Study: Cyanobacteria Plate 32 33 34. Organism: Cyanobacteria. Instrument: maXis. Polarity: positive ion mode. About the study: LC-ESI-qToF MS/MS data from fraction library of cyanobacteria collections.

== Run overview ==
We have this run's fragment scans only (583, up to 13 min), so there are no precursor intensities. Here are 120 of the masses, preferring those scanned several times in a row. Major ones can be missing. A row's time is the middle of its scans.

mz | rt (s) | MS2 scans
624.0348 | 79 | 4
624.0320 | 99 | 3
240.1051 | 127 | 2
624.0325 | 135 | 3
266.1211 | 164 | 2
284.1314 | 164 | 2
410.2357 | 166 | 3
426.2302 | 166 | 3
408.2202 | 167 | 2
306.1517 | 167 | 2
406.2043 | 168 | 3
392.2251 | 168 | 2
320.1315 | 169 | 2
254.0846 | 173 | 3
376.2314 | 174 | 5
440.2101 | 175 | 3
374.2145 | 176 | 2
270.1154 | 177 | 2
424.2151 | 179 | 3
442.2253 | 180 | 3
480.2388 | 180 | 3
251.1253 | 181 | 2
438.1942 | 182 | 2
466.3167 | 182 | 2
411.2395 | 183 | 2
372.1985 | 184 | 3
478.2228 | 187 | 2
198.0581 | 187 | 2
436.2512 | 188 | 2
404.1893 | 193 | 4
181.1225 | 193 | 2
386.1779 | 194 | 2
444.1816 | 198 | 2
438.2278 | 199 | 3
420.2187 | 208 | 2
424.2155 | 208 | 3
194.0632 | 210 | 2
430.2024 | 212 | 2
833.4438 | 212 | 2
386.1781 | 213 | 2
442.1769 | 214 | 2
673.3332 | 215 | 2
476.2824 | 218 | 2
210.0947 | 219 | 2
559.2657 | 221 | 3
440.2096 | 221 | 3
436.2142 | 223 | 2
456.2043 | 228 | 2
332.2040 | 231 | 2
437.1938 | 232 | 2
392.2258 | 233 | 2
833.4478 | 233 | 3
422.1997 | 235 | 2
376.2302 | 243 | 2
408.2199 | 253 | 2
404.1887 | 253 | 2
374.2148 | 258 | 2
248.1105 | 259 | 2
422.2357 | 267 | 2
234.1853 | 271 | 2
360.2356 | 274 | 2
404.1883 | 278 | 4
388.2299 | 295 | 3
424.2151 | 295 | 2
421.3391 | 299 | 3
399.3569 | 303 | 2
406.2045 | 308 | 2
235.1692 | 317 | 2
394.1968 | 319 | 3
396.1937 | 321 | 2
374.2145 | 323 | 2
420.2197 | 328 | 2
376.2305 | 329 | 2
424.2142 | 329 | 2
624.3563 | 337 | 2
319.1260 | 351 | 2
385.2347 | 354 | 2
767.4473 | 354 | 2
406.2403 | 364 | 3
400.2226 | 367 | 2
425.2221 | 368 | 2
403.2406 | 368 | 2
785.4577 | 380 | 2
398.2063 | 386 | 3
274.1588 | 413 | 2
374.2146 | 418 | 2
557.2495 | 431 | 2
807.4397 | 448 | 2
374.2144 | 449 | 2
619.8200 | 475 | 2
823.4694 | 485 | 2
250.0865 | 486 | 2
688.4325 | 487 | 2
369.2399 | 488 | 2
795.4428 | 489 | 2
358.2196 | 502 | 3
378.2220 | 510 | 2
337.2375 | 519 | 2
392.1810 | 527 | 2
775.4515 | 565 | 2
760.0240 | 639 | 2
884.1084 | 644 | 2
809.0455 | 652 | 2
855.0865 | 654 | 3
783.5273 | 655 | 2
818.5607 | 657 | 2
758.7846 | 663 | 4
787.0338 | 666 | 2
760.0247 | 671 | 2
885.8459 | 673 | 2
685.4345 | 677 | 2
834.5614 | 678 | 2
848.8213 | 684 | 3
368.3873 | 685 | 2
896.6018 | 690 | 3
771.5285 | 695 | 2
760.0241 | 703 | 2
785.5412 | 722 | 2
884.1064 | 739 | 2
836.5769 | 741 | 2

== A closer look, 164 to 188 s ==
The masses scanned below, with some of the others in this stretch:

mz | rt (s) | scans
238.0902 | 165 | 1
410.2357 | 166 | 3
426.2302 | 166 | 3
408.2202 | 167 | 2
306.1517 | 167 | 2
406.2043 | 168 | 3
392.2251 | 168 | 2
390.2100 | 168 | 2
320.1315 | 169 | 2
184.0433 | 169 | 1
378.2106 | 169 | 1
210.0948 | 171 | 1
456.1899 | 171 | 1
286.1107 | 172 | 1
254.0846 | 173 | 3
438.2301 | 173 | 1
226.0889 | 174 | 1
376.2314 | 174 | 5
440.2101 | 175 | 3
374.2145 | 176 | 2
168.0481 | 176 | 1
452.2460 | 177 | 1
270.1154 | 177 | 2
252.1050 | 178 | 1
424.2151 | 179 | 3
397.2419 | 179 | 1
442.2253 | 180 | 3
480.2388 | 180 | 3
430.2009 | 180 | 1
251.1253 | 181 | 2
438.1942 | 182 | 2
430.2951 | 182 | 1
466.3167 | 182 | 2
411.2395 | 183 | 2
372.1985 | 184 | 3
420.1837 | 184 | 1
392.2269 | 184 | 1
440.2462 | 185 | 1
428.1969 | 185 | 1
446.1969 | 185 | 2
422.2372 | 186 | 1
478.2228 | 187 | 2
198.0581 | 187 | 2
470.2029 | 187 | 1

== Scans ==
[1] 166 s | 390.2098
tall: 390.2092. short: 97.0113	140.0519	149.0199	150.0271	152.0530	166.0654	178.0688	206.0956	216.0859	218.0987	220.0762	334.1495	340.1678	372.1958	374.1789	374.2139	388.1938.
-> Tentative composition C22H32NO3S+. A better scan would help confirm this. Confidence 0.89.
Peaks:
m/z 97.0113 C5H5S+
m/z 140.0519 C7H10NS+
m/z 178.0688 C10H12NS+
m/z 206.0956 C15H12N+
m/z 218.0987 C13H16NS+
m/z 374.1789 C21H28NO3S+ (loss of CH4)
m/z 390.2092 C22H32NO3S+ precursor

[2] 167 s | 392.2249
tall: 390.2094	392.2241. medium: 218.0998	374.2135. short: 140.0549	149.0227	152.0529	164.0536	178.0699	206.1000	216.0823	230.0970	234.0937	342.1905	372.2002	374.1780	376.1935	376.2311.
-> Precursor loses H2O to 374.2135. Ranked ion formulas (unconfirmed): C22H34NO3S+ 0.49.

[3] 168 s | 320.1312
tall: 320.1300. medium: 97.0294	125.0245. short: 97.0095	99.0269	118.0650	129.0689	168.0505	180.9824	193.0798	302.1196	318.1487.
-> Precursor loses H2O to 302.1196. Small ions: 118.0650 C8H8N+, 97.0294 C5H5O2+.

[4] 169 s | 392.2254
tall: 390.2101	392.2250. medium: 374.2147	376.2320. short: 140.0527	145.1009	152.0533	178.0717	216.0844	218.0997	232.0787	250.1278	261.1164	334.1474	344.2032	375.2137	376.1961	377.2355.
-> Tentative composition C22H34NO3S+. Another ion of the same compound would help confirm this.

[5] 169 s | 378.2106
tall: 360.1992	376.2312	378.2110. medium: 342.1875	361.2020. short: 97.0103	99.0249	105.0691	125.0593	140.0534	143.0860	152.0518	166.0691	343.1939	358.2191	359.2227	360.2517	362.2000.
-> Precursor loses H2O to 360.1992, 2 H2O to 342.1875. Small ions: 143.0860 C11H11+, 105.0691 C8H9+.

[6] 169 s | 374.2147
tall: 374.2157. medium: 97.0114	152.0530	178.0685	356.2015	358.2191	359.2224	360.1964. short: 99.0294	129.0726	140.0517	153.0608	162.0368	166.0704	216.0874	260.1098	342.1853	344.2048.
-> Tentative composition C22H32NO2S+. Possibly formed in the source.

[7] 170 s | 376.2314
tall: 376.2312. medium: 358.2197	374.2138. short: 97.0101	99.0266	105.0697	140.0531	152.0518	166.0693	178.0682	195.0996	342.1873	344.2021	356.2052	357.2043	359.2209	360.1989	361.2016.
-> Level 4: C22H34NO2S+.
Peaks:
m/z 97.0101 C5H5S+
m/z 99.0266 C5H7S+
m/z 105.0697 C8H9+
m/z 140.0531 C7H10NS+
m/z 178.0682 C10H12NS+
m/z 342.1873 C21H28NOS+
m/z 344.2021 C21H30NOS+ (loss of CH4O)
m/z 358.2197 C22H32NOS+ (loss of H2O)
m/z 360.1989 C21H30NO2S+ (loss of CH4)
m/z 376.2312 C22H34NO2S+ precursor

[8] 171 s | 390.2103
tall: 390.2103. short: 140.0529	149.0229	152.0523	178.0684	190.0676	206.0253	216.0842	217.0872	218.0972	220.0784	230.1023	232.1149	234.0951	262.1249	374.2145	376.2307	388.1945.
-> Tentative composition C22H32NO3S+. A better scan would help confirm this. Confidence 0.87.
Peaks:
m/z 140.0529 C7H10NS+
m/z 149.0229 C8H5O3+
m/z 178.0684 C10H12NS+
m/z 190.0676 C11H12NS+
m/z 216.0842 C13H14NS+
m/z 220.0784 C12H14NOS+
m/z 232.1149 C14H18NS+
m/z 234.0951 C13H16NOS+
m/z 262.1249 C15H20NOS+
m/z 390.2103 C22H32NO3S+ precursor

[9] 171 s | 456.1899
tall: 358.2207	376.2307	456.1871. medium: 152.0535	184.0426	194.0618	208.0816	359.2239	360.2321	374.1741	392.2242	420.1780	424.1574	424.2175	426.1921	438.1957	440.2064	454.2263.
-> Precursor loses SO3 to 376.2307.

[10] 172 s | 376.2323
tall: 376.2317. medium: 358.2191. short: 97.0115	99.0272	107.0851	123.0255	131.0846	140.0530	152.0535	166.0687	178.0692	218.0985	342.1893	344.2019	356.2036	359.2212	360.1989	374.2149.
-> Ranked ion formulas (unconfirmed): C22H34NO2S+ 0.64. If C22H34NO2S+: assigned product ions: 360.1989 C21H30NO2S+, 358.2191 C22H32NOS+, 344.2019 C21H30NOS+, 342.1893 C21H28NOS+, 218.0985 C13H16NS+, 178.0692 C10H12NS+, 140.0530 C7H10NS+, 131.0846 C10H11+, 123.0255 C7H7S+, 107.0851 C8H11+, 99.0272 C5H7S+, 97.0115 C5H5S+.

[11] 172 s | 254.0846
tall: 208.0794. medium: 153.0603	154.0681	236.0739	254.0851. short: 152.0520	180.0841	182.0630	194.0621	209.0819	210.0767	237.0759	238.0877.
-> Likely formula C12H15NO3S ([M+H]+, ion C12H16NO3S+). Confidence 0.86.
Peaks:
m/z 153.0603 C8H11NS+•
m/z 154.0681 C8H12NS+
m/z 180.0841 C10H14NS+ (loss of C2H2O3)
m/z 208.0794 C11H14NOS+ (loss of CH2O2)
m/z 236.0739 C12H14NO2S+ (loss of H2O)
m/z 254.0851 C12H16NO3S+ precursor

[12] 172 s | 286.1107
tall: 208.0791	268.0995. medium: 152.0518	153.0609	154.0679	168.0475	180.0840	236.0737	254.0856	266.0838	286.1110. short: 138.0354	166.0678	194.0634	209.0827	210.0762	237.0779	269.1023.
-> Likely formula C13H19NO4S ([M+H]+, ion C13H20NO4S+). Confidence 0.74.
Peaks:
m/z 153.0609 C8H11NS+•
m/z 154.0679 C8H12NS+
m/z 168.0475 C8H10NOS+
m/z 180.0840 C10H14NS+
m/z 194.0634 C10H12NOS+ (loss of C3H8O3)
m/z 208.0791 C11H14NOS+ (loss of C2H6O3)
m/z 210.0762 C10H12NO4+ (loss of C3H8S)
m/z 236.0737 C12H14NO2S+
m/z 254.0856 C12H16NO3S+ (loss of CH4O)
m/z 268.0995 C13H18NO3S+ (loss of H2O)
m/z 286.1110 C13H20NO4S+ precursor

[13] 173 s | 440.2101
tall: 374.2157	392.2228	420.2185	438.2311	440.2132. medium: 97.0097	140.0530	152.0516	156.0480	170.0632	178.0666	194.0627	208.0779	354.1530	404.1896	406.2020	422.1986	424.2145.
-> Precursor loses H2O to 422.1986, 2 H2O to 404.1896.

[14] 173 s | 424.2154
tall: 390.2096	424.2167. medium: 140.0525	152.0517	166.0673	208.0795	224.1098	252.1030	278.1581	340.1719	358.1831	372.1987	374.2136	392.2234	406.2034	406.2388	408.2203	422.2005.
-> Precursor loses H2O to 406.2034, C6H10O4 to 278.1581. Ranked ion formulas (unconfirmed): C22H34NO5S+ 0.79. If right, neutral C22H33NO5S, [M+H]+. If C22H34NO5S+: assigned product ions: 406.2034 C22H32NO4S+, 358.1831 C21H28NO2S+, 340.1719 C21H26NOS+, 278.1581 C16H24NOS+, 224.1098 C12H18NOS+, 208.0795 C11H14NOS+, 140.0525 C7H10NS+.

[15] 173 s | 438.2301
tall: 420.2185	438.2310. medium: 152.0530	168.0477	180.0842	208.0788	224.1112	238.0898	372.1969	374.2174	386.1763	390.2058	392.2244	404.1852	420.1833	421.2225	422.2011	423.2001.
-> Precursor loses H2O to 420.2185, CH2O2 to 392.2244.

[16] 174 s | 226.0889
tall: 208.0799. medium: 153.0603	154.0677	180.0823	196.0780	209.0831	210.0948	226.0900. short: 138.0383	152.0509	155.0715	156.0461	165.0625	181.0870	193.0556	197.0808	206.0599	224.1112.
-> Tentative composition C11H16NO2S+. Confidence 0.60.
Peaks:
m/z 153.0603 C8H11NS+•
m/z 154.0677 C8H12NS+ (loss of C3H4O2)
m/z 196.0780 C10H14NOS+ (loss of CH2O)
m/z 208.0799 C11H14NOS+ (loss of H2O)
m/z 226.0900 C11H16NO2S+ precursor

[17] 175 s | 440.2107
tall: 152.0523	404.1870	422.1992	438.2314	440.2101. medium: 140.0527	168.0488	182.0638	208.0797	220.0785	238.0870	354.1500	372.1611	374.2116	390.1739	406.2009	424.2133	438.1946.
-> Precursor loses H2O to 422.1992, 2 H2O to 404.1870.

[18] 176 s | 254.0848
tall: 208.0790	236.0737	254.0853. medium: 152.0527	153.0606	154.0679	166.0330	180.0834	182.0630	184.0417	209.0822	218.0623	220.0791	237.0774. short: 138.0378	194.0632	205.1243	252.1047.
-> Likely formula C12H15NO3S ([M+H]+, ion C12H16NO3S+). Confidence 0.85.
Peaks:
m/z 138.0378 C7H8NS+
m/z 153.0606 C8H11NS+•
m/z 154.0679 C8H12NS+
m/z 166.0330 C8H8NOS+ (loss of C4H8O2)
m/z 180.0834 C10H14NS+ (loss of C2H2O3)
m/z 182.0630 C9H12NOS+ (loss of C3H4O2)
m/z 184.0417 C8H10NO2S+ (loss of C4H6O)
m/z 194.0632 C10H12NOS+ (loss of C2H4O2)
m/z 208.0790 C11H14NOS+ (loss of CH2O2)
m/z 218.0623 C12H12NOS+ (loss of 2 H2O)
m/z 236.0737 C12H14NO2S+ (loss of H2O)
m/z 254.0853 C12H16NO3S+ precursor

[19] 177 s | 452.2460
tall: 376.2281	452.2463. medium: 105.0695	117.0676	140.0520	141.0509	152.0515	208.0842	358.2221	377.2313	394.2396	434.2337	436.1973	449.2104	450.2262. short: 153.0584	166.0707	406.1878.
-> Precursor loses H2O to 434.2337. Small ions: 105.0695 C8H9+.

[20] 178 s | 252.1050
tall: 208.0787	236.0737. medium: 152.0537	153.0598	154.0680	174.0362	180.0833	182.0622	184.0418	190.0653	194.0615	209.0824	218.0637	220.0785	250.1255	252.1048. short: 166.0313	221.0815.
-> Tentative composition C13H18NO2S+. Confidence 0.63.
Peaks:
m/z 153.0598 C8H11NS+•
m/z 154.0680 C8H12NS+ (loss of C5H6O2)
m/z 166.0313 C8H8NOS+ (loss of C5H10O)
m/z 174.0362 C10H8NS+
m/z 180.0833 C10H14NS+ (loss of C3H4O2)
m/z 182.0622 C9H12NOS+ (loss of C4H6O)
m/z 184.0418 C8H10NO2S+ (loss of C5H8)
m/z 208.0787 C11H14NOS+ (loss of C2H4O)
m/z 218.0637 C12H12NOS+
m/z 220.0785 C12H14NOS+ (loss of CH4O)
m/z 236.0737 C12H14NO2S+ (loss of CH4)
m/z 252.1048 C13H18NO2S+ precursor

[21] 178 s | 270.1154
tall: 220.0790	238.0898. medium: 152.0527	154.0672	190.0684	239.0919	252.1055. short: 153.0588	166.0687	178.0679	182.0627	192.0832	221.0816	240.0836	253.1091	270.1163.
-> Likely formula C13H19NO3S ([M+H]+, ion C13H20NO3S+). Confidence 0.95. Class: Azoles.
Peaks:
m/z 178.0679 C10H12NS+ (loss of C3H8O3)
m/z 190.0684 C11H12NS+
m/z 220.0790 C12H14NOS+
m/z 238.0898 C12H16NO2S+ (loss of CH4O)
m/z 252.1055 C13H18NO2S+ (loss of H2O)
m/z 270.1163 C13H20NO3S+ precursor

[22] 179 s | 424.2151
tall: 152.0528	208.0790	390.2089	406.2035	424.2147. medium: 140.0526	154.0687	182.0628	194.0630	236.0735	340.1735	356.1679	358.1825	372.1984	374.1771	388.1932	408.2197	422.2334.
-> Precursor loses H2O to 406.2035, 2 H2O to 388.1932. Ranked ion formulas (unconfirmed): C22H34NO5S+ 0.84. If right, neutral C22H33NO5S, [M+H]+. If C22H34NO5S+: fragment formulas: 406.2035 C22H32NO4S+, 388.1932 C22H30NO3S+, 374.1771 C21H28NO3S+, 358.1825 C21H28NO2S+, 356.1679 C21H26NO2S+, 340.1735 C21H26NOS+, 236.0735 C12H14NO2S+, 208.0790 C11H14NOS+, 194.0630 C10H12NOS+, 182.0628 C9H12NOS+, 154.0687 C8H12NS+, 140.0526 C7H10NS+.

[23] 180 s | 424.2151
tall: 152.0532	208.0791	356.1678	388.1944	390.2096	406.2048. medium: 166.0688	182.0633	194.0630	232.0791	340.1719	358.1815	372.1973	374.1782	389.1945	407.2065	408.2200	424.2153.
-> Precursor loses H2O to 406.2048, 2 H2O to 388.1944. Ranked ion formulas (unconfirmed): C22H34NO5S+ 0.83. If right, neutral C22H33NO5S, [M+H]+. If C22H34NO5S+: fragment formulas: 406.2048 C22H32NO4S+, 388.1944 C22H30NO3S+, 374.1782 C21H28NO3S+, 358.1815 C21H28NO2S+, 356.1678 C21H26NO2S+, 340.1719 C21H26NOS+, 232.0791 C13H14NOS+, 208.0791 C11H14NOS+, 194.0630 C10H12NOS+, 182.0633 C9H12NOS+.

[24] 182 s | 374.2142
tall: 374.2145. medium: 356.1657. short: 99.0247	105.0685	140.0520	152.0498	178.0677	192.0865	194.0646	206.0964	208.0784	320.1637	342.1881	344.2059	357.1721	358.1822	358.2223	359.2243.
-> Precursor loses CH4O to 342.1881.

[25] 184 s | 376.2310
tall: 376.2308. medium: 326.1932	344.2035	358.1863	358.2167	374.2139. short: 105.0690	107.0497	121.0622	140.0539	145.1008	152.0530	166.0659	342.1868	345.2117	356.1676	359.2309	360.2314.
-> Precursor loses CH4O to 344.2035. Small ions: 145.1008 C11H13+, 107.0497 C7H7O+.

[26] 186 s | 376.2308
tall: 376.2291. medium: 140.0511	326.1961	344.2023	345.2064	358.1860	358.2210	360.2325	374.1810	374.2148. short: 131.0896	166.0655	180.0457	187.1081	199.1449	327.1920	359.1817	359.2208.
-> Precursor loses H2O to 358.2210, CH4O to 344.2023.

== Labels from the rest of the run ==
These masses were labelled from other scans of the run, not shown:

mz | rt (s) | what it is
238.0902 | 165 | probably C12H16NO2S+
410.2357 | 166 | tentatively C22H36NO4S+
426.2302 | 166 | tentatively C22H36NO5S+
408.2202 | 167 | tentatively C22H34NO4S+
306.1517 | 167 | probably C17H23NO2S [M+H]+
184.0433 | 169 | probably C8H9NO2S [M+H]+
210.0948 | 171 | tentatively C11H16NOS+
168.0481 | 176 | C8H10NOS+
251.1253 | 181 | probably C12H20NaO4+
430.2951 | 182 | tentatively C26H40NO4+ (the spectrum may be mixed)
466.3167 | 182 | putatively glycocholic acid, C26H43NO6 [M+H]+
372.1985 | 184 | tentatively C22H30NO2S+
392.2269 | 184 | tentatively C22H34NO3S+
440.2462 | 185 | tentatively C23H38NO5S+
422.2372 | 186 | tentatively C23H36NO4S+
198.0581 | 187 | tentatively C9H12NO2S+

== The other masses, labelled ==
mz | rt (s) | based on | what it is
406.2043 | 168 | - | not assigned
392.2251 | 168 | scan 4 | tentatively C22H34NO3S+
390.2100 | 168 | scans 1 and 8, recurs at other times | tentatively C22H32NO3S+ (perhaps background, or a peak's tail)
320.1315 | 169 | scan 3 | not assigned
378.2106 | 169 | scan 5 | not assigned
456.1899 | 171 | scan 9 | not assigned
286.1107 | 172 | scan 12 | probably C13H19NO4S [M+H]+
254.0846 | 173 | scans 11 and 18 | probably C12H15NO3S [M+H]+
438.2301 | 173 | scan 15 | not assigned
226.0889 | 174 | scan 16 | tentatively C11H16NO2S+
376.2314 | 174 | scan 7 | C22H34NO2S+
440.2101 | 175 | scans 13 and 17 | not assigned
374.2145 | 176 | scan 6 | tentatively C22H32NO2S+
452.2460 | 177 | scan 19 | not assigned
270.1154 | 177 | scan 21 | probably C13H19NO3S [M+H]+
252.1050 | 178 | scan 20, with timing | probably [M+H-H2O]+ of the molecule that gives 270.1154 (C13H19NO3S)
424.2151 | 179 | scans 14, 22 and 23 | not assigned
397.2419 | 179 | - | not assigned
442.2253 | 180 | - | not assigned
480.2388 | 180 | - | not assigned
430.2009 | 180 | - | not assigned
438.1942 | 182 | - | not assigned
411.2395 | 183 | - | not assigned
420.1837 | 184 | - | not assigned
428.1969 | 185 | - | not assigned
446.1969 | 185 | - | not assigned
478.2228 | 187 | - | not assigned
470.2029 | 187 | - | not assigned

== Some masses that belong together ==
- At 177 s, 2 masses probably come from one molecule, C13H19NO3S: 270.1154 [M+H]+ and 252.1050 [M+H-H2O]+.